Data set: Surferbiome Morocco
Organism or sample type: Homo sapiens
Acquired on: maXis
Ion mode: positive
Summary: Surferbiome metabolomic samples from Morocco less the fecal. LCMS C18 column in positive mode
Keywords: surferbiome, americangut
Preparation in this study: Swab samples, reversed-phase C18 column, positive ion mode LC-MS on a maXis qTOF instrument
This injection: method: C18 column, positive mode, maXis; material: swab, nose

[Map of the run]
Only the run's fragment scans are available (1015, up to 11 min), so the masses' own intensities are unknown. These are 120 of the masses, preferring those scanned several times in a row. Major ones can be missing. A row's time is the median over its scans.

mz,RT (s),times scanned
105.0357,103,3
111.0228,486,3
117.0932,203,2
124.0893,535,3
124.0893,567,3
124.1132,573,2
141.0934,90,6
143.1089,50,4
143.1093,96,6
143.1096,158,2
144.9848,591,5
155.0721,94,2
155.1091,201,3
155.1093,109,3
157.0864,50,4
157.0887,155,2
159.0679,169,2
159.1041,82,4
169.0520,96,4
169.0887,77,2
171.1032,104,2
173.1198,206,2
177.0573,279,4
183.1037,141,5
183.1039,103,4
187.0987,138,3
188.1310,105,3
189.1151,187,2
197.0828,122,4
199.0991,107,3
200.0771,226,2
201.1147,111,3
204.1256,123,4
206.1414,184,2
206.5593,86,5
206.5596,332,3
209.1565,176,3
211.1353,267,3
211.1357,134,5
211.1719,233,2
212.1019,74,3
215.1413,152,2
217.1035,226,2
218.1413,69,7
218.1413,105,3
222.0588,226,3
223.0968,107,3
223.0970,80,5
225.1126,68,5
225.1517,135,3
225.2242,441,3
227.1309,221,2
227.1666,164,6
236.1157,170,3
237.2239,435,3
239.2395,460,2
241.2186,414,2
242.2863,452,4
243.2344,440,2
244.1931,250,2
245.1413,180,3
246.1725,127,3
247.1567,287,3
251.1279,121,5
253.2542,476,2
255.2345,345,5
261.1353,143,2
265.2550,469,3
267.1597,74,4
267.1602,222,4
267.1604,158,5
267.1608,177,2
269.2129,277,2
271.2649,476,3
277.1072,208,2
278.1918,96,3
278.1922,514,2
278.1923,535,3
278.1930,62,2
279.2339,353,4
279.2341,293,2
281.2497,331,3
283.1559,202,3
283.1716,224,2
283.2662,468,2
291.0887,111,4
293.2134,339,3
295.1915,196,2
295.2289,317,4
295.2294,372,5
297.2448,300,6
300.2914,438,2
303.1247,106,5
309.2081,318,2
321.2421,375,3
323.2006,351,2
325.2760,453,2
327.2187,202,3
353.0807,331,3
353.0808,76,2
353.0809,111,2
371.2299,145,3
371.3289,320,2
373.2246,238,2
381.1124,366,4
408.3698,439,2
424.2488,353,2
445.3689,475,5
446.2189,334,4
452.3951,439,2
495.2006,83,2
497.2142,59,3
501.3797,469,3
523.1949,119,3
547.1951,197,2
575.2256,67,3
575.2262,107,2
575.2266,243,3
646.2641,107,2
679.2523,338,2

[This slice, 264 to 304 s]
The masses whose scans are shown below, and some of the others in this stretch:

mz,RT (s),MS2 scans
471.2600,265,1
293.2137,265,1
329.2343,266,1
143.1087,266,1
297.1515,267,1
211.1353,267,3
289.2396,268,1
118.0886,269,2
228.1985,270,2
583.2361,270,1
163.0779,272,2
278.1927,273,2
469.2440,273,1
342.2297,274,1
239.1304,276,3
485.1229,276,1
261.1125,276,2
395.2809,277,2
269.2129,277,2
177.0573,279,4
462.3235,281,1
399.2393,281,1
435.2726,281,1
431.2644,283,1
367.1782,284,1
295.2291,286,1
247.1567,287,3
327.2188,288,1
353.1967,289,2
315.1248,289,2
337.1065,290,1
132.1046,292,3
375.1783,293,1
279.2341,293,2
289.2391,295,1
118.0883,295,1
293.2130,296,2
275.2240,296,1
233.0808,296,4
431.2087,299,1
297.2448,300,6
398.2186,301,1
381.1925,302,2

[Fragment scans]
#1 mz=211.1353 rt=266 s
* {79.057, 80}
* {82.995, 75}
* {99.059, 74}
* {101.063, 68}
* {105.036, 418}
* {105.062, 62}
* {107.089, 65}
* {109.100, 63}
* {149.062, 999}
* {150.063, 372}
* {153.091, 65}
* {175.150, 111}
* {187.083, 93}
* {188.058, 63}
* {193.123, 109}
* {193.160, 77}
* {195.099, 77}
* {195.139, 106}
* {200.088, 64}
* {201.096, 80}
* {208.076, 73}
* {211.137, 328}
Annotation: Ion formula probably C12H19O3+. Confidence 0.55.
Peak assignments: 149.062 C9H9O2+; 153.091 C9H13O2+ (loss of C3H6O); 193.123 C12H17O2+ (loss of H2O); 211.137 C12H19O3+ (precursor)

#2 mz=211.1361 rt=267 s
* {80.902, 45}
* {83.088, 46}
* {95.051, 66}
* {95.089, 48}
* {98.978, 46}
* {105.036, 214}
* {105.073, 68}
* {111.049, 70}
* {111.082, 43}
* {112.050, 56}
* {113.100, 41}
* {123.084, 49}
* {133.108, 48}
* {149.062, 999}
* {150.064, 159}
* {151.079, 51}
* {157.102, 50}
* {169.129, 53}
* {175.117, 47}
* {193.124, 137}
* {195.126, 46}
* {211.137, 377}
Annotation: C12H19O3+; most likely C12H18O3 as [M+H]+. No structure assigned. A better scan would help confirm this. Confidence 0.90.
Peak assignments: 95.051 C6H7O+; 111.082 C7H11O+; 149.062 C9H9O2+; 157.102 C12H13+ (loss of 3 H2O); 193.124 C12H17O2+ (loss of H2O); 211.137 C12H19O3+ (precursor)

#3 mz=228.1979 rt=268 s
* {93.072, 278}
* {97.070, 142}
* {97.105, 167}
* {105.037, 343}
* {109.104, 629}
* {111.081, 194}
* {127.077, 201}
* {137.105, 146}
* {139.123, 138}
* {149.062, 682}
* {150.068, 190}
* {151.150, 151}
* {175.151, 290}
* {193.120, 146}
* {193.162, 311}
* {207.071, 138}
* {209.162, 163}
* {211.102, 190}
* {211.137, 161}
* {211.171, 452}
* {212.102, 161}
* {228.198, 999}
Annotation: Ion formula probably C13H26NO2+. Much of the strong signal is not assigned to this ion.

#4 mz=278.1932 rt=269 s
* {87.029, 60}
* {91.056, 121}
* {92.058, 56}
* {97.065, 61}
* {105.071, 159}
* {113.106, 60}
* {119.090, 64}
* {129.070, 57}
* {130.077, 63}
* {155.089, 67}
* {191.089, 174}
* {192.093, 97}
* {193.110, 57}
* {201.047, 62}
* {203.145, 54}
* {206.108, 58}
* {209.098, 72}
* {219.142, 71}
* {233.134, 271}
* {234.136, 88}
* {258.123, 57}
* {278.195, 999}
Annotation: Ion formula probably C20H24N+.

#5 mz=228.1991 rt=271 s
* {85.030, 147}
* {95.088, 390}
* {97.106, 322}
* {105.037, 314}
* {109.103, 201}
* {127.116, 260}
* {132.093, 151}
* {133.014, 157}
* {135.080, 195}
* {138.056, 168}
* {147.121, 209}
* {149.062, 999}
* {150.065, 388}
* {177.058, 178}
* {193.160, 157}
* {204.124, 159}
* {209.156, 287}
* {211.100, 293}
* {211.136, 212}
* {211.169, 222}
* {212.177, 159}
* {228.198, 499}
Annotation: Ion formula probably C13H26NO2+. A better scan would help confirm this. Much of the strong signal is not assigned to this ion.

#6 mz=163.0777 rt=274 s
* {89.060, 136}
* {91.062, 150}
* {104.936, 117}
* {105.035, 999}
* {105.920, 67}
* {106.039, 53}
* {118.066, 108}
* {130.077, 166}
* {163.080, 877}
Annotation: Low-mass fragments fit 89.060 C4H9O2+. Ranked ion formulas (unconfirmed): C10H11O2+ 0.56.

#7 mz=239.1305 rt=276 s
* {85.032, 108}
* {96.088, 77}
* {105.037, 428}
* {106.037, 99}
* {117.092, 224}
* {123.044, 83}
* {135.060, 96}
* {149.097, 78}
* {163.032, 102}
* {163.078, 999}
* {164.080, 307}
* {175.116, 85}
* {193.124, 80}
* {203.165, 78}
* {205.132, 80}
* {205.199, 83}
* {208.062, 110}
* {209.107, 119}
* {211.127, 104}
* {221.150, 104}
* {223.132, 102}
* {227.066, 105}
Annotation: Ion formula probably C13H19O4+. Much of the strong signal is not assigned to this ion.

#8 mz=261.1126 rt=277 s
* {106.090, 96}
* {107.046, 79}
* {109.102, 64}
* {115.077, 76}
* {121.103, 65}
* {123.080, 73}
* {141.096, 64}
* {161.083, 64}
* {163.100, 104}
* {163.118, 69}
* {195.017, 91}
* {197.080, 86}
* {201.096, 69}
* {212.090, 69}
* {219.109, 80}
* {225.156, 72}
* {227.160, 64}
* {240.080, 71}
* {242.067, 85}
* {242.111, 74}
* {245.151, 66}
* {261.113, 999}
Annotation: Ion formula probably C13H18NaO4+. Another ion of the same compound would help confirm this.

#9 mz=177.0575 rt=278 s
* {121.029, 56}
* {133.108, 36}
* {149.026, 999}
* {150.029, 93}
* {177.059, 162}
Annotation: The ion is C10H9O3+. A better scan would help confirm this. Confidence 0.96.
Peak assignments: 121.029 C7H5O2+ (loss of C3H4O); 149.026 C8H5O3+ (loss of C2H4)
Ranked candidates for C10H10O4 [M+H-H2O]+: Monoethyl phthalate, CCOC(=O)c1ccccc1C(=O)O 0.32; something else 0.68

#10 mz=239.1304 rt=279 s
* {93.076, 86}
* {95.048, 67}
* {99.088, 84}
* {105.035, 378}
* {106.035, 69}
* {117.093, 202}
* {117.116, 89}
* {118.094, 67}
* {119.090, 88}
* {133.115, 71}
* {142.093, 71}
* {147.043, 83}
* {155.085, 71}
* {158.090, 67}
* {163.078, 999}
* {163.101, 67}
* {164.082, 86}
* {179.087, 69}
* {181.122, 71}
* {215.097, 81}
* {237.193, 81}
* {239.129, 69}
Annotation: Ion formula probably C13H19O4+. Confidence 0.57.
Peak assignments: 105.035 C7H5O+; 117.093 C6H13O2+; 155.085 C12H11+; 163.078 C10H11O2+ (loss of C3H8O2); 181.122 C11H17O2+ (loss of C2H2O2); 239.129 C13H19O4+ (precursor)
Ranked candidates for C13H18O4 [M+H]+: 1-(2-hydroxypropoxy)propan-2-yl benzoate, CC(O)COCC(C)OC(=O)c1ccccc1 0.29; 1-(1-hydroxypropan-2-yloxy)propan-2-yl benzoate, CC(CO)OCC(C)OC(=O)c1ccccc1 0.05; something else 0.66

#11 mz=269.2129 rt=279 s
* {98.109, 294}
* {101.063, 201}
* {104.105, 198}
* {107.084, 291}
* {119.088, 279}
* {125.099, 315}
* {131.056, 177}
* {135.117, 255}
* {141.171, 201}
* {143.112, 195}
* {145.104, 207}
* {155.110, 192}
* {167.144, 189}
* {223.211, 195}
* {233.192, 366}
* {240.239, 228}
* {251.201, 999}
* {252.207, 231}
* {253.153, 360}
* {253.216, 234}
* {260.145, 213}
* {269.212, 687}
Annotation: Ion formula probably C16H29O3+.

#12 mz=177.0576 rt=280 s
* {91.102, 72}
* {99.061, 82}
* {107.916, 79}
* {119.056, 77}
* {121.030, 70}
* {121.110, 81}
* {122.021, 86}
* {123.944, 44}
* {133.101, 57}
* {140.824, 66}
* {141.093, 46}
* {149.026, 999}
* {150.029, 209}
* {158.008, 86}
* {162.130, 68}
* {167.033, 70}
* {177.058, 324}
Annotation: The ion is C10H9O3+. A better scan would help confirm this. Confidence 0.94.
Peak assignments: 121.030 C7H5O2+ (loss of C3H4O); 149.026 C8H5O3+ (loss of C2H4); 177.058 C10H9O3+ (precursor)
Ranked candidates for C10H10O4 [M+H-H2O]+: Monoethyl phthalate, CCOC(=O)c1ccccc1C(=O)O 0.29; something else 0.71

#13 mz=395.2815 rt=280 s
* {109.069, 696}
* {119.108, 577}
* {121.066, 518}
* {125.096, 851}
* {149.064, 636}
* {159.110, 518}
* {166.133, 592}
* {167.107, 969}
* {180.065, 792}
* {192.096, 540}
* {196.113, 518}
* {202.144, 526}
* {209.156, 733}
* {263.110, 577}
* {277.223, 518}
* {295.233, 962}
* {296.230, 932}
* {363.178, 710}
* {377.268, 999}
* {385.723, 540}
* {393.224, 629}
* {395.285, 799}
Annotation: Ion formula probably C23H39O5+. Much of the strong signal is not assigned to this ion.

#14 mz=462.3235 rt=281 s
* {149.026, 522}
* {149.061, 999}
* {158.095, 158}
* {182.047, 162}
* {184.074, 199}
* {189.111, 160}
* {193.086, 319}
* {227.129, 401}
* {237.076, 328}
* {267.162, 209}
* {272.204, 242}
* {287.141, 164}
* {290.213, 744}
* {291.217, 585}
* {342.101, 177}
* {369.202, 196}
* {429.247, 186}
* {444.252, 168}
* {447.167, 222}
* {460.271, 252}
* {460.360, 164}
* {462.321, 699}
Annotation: Ranked ion formulas (unconfirmed): C27H44NO5+ 0.44.

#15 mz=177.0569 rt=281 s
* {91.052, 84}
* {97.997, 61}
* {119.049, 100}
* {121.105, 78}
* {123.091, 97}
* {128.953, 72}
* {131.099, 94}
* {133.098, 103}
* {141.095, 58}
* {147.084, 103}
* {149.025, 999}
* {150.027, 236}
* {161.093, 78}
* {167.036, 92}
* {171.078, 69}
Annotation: [M+H-H2O]+ of C10H10O4; best candidate, uncertain: Monoethyl phthalate, CCOC(=O)c1ccccc1C(=O)O. A better scan would help confirm this. Confidence 0.70.
Peak assignments: 119.049 C8H7O+ (loss of C2H2O2); 149.025 C8H5O3+ (loss of C2H4)
Ranked candidates for C10H10O4 [M+H-H2O]+: Monoethyl phthalate, CCOC(=O)c1ccccc1C(=O)O 0.70; something else 0.30

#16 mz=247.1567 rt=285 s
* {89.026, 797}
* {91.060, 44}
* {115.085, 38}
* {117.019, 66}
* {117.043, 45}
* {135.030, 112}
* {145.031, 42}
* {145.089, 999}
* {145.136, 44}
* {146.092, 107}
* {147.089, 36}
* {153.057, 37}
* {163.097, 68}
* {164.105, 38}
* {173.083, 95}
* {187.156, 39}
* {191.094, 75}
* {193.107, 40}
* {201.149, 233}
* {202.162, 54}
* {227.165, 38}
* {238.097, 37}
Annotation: Ion formula probably C12H23O5+. A better scan would help confirm this. Much of the strong signal is not assigned to this ion.

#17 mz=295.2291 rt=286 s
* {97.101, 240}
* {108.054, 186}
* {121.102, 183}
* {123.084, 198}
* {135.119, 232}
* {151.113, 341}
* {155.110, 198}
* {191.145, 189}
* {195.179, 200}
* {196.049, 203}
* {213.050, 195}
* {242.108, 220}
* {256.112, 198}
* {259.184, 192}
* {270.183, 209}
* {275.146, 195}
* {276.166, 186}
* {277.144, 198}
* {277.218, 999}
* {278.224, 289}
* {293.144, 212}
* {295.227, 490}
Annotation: The ion is C18H31O3+. Much of the strong signal is not assigned to this ion.

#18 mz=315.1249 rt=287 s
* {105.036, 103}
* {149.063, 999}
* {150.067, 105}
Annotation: Likely Diethylene glycol dibenzoate, O=C(OCCOCCOC(=O)c1ccccc1)c1ccccc1 (C18H18O5, [M+H]+). A better scan would help confirm this. Confidence 0.83.
Peak assignments: 105.036 C7H5O+ benzoyl; 149.063 C9H9O2+ (piece *CCOC(=O)c1ccccc1)
Ranked candidates for C18H18O5 [M+H]+: Diethylene glycol dibenzoate, O=C(OCCOCCOC(=O)c1ccccc1)c1ccccc1 0.83; something else 0.17

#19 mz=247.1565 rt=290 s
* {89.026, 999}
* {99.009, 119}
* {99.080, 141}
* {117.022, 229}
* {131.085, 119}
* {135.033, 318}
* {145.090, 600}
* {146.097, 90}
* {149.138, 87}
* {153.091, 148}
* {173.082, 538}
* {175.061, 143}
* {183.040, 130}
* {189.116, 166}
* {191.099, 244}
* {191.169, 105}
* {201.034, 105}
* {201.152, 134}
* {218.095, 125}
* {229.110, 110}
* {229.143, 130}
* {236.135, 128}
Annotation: Ion formula probably C12H23O5+. Much of the strong signal is not assigned to this ion.

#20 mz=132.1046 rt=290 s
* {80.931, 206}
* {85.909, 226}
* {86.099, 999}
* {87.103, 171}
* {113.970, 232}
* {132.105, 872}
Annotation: Mass differences fit CH2O2 to 86.099. Low-mass fragments fit 86.099 C5H12N+.

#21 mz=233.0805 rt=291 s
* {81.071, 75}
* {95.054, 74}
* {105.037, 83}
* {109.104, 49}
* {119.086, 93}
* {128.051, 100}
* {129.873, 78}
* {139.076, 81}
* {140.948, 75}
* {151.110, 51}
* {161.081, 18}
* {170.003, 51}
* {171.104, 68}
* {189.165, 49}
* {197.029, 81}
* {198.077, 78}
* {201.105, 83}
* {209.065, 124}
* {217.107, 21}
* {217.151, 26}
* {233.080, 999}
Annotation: Ion formula probably C11H14NaO4+.

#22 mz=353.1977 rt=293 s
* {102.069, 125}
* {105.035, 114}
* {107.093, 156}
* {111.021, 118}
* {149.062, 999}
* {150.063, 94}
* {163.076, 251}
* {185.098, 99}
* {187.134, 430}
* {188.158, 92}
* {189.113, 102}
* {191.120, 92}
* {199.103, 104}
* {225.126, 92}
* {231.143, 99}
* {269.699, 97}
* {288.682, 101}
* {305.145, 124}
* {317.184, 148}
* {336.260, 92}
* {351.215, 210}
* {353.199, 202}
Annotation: Unknown.

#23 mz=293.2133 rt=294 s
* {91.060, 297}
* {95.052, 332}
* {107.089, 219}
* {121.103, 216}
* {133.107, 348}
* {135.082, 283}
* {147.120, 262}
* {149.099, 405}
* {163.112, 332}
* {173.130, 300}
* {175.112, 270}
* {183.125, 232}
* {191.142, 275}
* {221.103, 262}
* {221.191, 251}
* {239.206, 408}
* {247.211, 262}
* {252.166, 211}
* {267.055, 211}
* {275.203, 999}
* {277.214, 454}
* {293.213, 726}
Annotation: The ion is C18H29O3+. Much of the strong signal is not assigned to this ion.

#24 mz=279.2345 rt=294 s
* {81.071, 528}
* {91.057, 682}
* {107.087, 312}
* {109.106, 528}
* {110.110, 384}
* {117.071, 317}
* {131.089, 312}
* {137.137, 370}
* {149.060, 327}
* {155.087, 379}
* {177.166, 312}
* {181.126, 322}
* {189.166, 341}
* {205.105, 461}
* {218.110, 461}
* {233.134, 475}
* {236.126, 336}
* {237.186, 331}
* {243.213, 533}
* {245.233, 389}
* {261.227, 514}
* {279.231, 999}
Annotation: Ion formula probably C18H31O2+.

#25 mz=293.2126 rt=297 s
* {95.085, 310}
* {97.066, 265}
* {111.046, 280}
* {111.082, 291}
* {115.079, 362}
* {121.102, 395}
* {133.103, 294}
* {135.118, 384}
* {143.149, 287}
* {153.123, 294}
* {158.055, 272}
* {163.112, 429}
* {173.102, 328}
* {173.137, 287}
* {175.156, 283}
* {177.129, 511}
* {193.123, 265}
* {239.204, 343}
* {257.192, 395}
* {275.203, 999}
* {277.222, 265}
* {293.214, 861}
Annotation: The ion is C18H29O3+. Confidence 0.92.
Peak assignments: 95.085 C7H11+; 97.066 C6H9O+; 111.046 C6H7O2+; 111.082 C7H11O+; 121.102 C9H13+; 133.103 C10H13+; 135.118 C10H15+; 163.112 C11H15O+; 177.129 C12H17O+; 193.123 C12H17O2+; 239.204 C15H27O2+ (loss of C3H2O); 257.192 C18H25O+ (loss of 2 H2O); 275.203 C18H27O2+ (loss of H2O); 293.214 C18H29O3+ (precursor)

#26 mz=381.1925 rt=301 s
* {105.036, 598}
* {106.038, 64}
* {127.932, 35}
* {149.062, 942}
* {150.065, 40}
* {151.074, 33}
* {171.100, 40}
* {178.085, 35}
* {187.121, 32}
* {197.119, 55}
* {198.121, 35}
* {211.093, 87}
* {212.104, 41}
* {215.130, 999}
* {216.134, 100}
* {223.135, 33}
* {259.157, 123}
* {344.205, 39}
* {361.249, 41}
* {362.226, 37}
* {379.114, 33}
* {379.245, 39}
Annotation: C20H29O7+; most likely C20H28O7 as [M+H]+. No structure assigned. Confidence 0.94. Class: Benzene and substituted derivatives.
Peak assignments: 105.036 C7H5O+; 149.062 C9H9O2+; 197.119 C11H17O3+; 215.130 C11H19O4+; 259.157 C13H23O5+
Ranked candidates for C20H28O7 [M+H]+: O=C(O)CCCCCCCC(=O)OCCOCCOC(=O)c1ccccc1 (in silico) 0.20; something else 0.80

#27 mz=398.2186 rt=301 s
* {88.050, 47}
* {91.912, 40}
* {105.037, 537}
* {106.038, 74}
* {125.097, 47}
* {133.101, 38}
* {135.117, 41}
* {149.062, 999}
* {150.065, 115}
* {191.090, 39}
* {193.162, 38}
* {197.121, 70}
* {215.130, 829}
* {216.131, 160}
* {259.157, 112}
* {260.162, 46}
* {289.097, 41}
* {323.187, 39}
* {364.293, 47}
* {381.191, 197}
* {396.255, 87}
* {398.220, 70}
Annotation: Comes out with scan 26, and the two masses fit one molecule, C20H28O7, as [M+H]+ there and [M+NH4]+ here. The ion is then C20H32NO7+.
Peak assignments: 125.097 C8H13O+; 135.117 C10H15+; 149.062 C9H9O2+; 215.130 C11H19O4+; 259.157 C13H23O5+; 381.191 C20H29O7+ (loss of NH3); 398.220 C20H32NO7+ (precursor)
Ranked candidates for C20H28O7 [M+NH4]+: O=C(O)CCCCCCCC(=O)OCCOCCOC(=O)c1ccccc1 (in silico) 0.14; something else 0.86

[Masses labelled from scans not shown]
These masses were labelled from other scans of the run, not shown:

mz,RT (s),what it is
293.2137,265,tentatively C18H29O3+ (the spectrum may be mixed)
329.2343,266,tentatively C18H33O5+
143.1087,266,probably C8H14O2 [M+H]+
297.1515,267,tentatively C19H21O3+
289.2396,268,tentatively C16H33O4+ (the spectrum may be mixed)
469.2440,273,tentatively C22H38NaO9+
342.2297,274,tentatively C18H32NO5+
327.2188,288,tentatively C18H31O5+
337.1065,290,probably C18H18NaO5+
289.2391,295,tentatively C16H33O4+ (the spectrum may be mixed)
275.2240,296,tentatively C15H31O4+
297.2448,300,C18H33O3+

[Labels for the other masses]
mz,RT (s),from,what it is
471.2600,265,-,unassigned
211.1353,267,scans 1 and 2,probably C12H18O3 [M+H]+
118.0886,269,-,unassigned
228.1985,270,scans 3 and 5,tentatively C13H26NO2+ (the spectrum may be mixed)
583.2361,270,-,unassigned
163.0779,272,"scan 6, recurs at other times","unassigned (perhaps background, or a peak's tail)"
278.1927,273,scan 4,tentatively C20H24N+
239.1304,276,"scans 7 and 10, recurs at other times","tentatively C13H19O4+ (the spectrum may be mixed) (perhaps background, or a peak's tail)"
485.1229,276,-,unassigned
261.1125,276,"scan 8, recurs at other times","tentatively C13H18NaO4+ (perhaps background, or a peak's tail)"
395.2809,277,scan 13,tentatively C23H39O5+ (the spectrum may be mixed)
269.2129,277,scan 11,tentatively C16H29O3+
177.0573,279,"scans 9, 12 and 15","tentatively Monoethyl phthalate, C10H10O4 [M+H-H2O]+, usually a lab contaminant"
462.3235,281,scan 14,unassigned
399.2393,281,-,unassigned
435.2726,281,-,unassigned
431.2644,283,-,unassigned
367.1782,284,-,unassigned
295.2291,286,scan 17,probably C18H31O3+ (the spectrum may be mixed)
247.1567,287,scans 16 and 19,tentatively C12H23O5+ (the spectrum may be mixed)
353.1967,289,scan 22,unassigned
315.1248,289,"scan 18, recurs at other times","likely Diethylene glycol dibenzoate, C18H18O5 [M+H]+, usually a lab contaminant (perhaps background, or a peak's tail)"
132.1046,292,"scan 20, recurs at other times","unassigned (perhaps background, or a peak's tail)"
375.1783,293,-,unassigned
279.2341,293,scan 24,tentatively C18H31O2+
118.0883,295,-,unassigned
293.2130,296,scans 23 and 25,probably C18H29O3+ (the spectrum may be mixed)
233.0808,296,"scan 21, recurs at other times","tentatively C11H14NaO4+ (perhaps background, or a peak's tail)"
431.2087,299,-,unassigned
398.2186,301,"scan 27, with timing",probably [M+NH4]+ of the molecule that gives 381.1925 (C20H28O7)
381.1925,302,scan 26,probably C20H28O7 [M+H]+

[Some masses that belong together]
- At 302 s, 2 masses probably come from one molecule, C20H28O7: 381.1925 [M+H]+ and 398.2186 [M+NH4]+.